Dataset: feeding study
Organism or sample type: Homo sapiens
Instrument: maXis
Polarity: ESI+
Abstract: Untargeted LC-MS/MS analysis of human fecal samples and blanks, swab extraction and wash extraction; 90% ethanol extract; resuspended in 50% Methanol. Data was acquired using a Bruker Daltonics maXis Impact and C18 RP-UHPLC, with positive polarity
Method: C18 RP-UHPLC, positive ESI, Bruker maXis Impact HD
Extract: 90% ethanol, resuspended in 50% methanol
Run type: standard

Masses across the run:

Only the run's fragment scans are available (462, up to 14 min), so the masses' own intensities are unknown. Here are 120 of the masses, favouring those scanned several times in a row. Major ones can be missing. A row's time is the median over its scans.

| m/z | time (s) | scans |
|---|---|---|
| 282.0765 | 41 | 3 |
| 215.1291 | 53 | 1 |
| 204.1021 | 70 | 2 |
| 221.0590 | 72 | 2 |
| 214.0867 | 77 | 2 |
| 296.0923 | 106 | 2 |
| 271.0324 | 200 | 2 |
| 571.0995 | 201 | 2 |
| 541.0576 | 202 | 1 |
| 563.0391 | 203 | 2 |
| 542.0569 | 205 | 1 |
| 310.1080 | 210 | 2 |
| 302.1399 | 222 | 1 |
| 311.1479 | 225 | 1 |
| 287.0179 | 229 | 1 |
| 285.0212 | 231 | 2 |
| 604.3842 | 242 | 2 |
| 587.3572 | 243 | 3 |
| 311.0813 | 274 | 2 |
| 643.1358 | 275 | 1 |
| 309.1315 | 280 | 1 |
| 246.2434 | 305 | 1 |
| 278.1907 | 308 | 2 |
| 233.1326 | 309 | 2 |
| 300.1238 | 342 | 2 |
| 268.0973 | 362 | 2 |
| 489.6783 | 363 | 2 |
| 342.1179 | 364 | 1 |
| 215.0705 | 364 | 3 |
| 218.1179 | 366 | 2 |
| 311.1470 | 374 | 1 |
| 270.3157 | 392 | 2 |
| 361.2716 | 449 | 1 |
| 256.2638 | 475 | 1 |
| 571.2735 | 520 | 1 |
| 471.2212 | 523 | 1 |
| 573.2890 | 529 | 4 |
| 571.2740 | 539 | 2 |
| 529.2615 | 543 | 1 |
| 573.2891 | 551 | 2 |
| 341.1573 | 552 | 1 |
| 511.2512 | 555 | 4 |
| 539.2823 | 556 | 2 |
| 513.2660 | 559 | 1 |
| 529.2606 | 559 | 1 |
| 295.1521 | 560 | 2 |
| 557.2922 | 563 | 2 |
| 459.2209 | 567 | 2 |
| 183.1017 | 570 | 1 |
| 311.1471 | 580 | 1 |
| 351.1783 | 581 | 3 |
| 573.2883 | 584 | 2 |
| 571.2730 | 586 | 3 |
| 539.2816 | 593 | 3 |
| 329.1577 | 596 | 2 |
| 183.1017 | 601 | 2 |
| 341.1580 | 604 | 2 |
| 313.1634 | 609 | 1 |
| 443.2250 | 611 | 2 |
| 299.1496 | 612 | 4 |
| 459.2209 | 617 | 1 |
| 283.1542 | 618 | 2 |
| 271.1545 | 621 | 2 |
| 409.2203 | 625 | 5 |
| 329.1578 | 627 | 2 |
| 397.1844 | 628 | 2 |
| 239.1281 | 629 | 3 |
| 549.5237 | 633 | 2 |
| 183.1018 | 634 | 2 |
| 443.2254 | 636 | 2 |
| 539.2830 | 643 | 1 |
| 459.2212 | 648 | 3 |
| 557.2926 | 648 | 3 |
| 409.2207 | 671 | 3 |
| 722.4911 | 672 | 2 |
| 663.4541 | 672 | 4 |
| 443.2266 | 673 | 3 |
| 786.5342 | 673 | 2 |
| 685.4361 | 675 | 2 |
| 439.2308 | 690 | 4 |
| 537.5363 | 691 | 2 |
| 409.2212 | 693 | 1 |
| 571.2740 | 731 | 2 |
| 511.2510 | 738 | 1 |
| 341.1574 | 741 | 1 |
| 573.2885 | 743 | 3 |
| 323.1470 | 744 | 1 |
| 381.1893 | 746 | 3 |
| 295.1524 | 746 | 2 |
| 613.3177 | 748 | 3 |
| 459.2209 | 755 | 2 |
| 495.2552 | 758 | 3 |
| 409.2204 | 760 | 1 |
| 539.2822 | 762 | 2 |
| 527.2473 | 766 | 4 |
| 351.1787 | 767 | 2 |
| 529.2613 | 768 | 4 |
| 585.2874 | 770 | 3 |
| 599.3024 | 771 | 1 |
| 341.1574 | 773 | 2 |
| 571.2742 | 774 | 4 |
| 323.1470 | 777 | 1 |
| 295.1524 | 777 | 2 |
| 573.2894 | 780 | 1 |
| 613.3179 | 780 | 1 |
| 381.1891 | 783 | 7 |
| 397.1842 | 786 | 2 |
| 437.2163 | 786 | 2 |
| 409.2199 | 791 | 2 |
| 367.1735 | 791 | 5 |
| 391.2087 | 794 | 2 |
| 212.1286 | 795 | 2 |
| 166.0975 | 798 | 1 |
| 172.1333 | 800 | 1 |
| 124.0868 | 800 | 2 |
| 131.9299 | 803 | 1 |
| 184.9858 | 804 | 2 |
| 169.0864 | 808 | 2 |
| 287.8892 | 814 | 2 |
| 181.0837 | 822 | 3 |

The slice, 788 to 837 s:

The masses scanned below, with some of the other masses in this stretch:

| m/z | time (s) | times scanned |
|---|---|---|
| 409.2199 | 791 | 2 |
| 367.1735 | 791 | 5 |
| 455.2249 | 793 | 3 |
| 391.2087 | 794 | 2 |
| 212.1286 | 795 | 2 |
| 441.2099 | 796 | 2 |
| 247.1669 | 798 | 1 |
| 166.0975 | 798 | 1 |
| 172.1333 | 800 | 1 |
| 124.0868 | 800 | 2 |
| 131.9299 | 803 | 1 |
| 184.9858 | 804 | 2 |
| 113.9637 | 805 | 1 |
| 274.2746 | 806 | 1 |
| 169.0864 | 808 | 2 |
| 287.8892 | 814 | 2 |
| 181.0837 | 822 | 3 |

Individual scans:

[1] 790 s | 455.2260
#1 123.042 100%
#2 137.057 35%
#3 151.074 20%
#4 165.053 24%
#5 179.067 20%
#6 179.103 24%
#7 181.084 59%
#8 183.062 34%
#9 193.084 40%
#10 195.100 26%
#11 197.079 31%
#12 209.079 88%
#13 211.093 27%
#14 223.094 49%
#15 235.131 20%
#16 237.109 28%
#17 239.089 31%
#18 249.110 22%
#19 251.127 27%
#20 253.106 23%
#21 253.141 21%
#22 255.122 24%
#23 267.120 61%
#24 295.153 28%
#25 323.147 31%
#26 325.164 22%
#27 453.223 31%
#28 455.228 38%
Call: Likely formula C21H36O9 ([M+Na]+, ion C21H36NaO9+). This scan alone may not settle the call.
Peaks: 165.053 C7H10NaO3+ | 211.093 C9H16NaO4+ | 223.094 C10H16NaO4+ | 323.147 C15H24NaO6+

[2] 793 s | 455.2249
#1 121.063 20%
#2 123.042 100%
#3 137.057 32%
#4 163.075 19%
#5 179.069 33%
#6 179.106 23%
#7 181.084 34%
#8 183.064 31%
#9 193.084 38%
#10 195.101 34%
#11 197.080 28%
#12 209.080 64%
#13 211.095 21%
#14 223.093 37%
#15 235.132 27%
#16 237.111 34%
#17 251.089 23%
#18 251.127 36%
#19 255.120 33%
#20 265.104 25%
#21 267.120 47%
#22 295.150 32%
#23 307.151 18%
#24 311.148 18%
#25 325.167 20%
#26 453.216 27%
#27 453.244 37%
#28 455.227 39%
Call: Likely formula C21H36O9 ([M+Na]+, ion C21H36NaO9+).
Peaks: 163.075 C10H11O2+ | 223.093 C10H16NaO4+ | 251.089 C11H16NaO5+ | 265.104 C12H18NaO5+ | 307.151 C15H24NaO5+ | 325.167 C17H25O6+ | 455.227 C21H36NaO9+ precursor

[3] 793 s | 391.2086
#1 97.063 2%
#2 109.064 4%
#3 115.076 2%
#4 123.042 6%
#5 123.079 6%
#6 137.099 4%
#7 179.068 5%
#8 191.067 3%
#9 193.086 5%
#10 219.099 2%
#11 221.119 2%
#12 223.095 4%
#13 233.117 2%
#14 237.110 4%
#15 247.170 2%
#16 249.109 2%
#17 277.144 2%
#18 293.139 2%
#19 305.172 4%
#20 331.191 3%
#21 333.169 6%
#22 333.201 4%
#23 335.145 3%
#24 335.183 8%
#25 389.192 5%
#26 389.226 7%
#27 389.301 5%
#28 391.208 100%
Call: Mass differences fit C4H8 to 335.145. Formula: undetermined. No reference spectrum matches.

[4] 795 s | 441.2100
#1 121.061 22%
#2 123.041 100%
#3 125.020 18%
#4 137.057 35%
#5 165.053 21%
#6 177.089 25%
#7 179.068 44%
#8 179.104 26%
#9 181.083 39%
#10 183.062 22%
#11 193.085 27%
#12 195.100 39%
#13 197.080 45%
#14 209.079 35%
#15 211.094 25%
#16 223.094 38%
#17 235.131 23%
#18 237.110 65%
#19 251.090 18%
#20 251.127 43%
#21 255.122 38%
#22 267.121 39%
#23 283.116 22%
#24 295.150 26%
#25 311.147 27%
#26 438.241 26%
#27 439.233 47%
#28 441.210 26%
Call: Formula: undetermined. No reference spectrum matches.

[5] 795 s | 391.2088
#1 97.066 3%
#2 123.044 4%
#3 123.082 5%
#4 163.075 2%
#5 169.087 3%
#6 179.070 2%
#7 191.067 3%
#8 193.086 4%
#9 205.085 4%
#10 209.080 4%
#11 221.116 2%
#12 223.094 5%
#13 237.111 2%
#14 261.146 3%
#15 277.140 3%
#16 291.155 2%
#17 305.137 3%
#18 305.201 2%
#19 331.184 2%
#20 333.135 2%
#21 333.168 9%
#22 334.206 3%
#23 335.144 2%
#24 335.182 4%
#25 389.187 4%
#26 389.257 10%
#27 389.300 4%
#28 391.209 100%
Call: Tentative composition C20H32NaO6+.
Peaks: 97.066 C6H9O+ | 163.075 C10H11O2+ | 169.087 C9H13O3+ | 191.067 C9H12NaO3+ | 223.094 C10H16NaO4+ | 277.140 C14H22NaO4+ | 291.155 C15H24NaO4+ | 335.144 C16H24NaO6+ | 391.209 C20H32NaO6+ precursor

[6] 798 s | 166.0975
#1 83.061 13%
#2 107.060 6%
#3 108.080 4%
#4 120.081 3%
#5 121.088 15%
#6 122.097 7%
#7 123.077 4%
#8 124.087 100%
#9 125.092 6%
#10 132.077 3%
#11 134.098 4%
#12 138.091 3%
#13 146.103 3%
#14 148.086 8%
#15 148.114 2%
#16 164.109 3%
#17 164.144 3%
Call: Likely formula C8H11N3O ([M+H]+, ion C8H12N3O+).
Ranked candidates for C8H11N3O [M+H]+: N-(4,6-dimethylpyrimidin-2-yl)acetamide, CC(=O)Nc1nc(C)cc(C)n1, p=0.06 | 1-(4,6-dimethyl-1,3,5-triazin-2-yl)propan-2-one, CC(=O)Cc1nc(C)nc(C)n1, p=0.05 | CC(=O)Nc1cnc(C)nc1C (in silico), p=0.03 | N-(2,5-dimethylpyrimidin-4-yl)acetamide, CC(=O)Nc1nc(C)ncc1C (in silico), p=0.03 | other, p=0.83
Peaks: 83.061 C4H7N2+ | 107.060 C6H7N2+ | 124.087 C6H10N3+ | 148.086 C8H10N3+

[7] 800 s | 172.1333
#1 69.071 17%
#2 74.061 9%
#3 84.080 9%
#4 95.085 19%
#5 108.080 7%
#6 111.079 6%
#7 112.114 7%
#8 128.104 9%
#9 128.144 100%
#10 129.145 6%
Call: The ion is C9H18NO2+.
Peaks: 69.071 C5H9+ | 74.061 C3H8NO+ | 84.080 C5H10N+ | 95.085 C7H11+ | 108.080 C7H10N+ | 111.079 C7H11O+ | 112.114 C7H14N+ | 128.144 C8H18N+

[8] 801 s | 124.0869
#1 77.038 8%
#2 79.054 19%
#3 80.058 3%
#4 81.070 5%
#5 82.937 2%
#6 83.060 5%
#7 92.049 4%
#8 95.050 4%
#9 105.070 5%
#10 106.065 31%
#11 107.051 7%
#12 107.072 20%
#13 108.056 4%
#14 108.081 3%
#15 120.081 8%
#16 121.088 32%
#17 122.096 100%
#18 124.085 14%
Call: Tentative composition C6H10N3+. May be an in-source fragment. Some main peaks are unassigned, so the spectrum may be mixed.

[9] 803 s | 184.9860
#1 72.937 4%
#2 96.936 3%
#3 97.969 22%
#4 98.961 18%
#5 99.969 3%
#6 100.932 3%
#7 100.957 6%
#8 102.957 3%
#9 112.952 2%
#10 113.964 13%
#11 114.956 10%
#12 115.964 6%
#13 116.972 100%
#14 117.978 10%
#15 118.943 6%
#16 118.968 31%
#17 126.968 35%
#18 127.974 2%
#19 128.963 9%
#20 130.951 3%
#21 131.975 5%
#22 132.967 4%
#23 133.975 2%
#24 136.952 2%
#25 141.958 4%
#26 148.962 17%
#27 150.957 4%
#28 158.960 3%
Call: Reads as inorganic or metal-containing ion.

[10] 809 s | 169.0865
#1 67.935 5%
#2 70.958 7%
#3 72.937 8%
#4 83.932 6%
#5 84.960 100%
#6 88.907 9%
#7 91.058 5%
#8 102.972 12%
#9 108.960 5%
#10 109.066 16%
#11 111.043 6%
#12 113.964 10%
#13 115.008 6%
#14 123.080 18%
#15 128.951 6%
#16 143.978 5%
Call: Tentative composition C9H13O3+. The call may need more than this one scan. Some main peaks are unassigned, so the spectrum may be mixed.

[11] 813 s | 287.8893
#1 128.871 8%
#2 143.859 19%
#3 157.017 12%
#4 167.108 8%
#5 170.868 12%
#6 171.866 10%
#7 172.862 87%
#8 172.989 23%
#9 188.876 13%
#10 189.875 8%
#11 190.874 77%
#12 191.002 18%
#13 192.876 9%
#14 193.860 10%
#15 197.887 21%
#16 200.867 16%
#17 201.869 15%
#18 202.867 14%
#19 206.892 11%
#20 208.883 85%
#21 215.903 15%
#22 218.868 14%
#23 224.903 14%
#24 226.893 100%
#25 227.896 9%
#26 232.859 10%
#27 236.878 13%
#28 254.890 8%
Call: Reads as inorganic or metal-containing ion.

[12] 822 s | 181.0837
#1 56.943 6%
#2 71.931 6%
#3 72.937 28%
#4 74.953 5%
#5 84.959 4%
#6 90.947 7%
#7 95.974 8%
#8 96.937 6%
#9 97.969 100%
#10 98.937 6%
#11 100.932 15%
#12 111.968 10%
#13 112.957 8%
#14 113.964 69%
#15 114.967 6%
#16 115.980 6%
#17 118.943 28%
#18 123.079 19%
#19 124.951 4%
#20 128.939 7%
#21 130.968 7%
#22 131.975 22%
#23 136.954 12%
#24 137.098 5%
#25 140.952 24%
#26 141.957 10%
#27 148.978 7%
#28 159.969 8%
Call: Reads as inorganic or metal-containing ion.

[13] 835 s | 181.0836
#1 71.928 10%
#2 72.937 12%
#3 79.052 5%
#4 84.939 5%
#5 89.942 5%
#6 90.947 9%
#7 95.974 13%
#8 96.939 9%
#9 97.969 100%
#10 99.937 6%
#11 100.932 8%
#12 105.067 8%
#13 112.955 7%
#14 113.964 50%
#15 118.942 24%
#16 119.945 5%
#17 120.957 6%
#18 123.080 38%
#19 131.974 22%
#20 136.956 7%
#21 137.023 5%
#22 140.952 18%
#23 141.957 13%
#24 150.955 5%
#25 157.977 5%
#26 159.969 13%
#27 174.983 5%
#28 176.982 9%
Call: Reads as inorganic or metal-containing ion.

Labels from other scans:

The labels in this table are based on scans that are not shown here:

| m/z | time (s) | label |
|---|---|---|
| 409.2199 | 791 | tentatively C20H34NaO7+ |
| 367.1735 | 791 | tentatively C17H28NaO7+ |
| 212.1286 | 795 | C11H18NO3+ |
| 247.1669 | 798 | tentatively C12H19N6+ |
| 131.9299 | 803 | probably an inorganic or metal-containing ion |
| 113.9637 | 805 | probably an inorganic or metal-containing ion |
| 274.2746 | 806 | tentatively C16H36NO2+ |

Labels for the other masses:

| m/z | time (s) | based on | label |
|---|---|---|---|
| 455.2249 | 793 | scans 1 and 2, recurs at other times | probably C21H36O9 [M+Na]+ (perhaps background, or a peak's tail) |
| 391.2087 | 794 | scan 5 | tentatively C20H32NaO6+ |
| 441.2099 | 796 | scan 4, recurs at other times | unknown (perhaps background, or a peak's tail) |
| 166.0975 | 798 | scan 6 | probably C8H11N3O [M+H]+ |
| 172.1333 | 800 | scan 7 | C9H18NO2+ |
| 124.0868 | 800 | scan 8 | tentatively C6H10N3+ (the spectrum may be mixed) |
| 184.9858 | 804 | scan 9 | probably an inorganic or metal-containing ion |
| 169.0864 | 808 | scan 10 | tentatively C9H13O3+ (the spectrum may be mixed) |
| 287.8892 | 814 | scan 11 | probably an inorganic or metal-containing ion |
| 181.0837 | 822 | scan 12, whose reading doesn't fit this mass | unknown |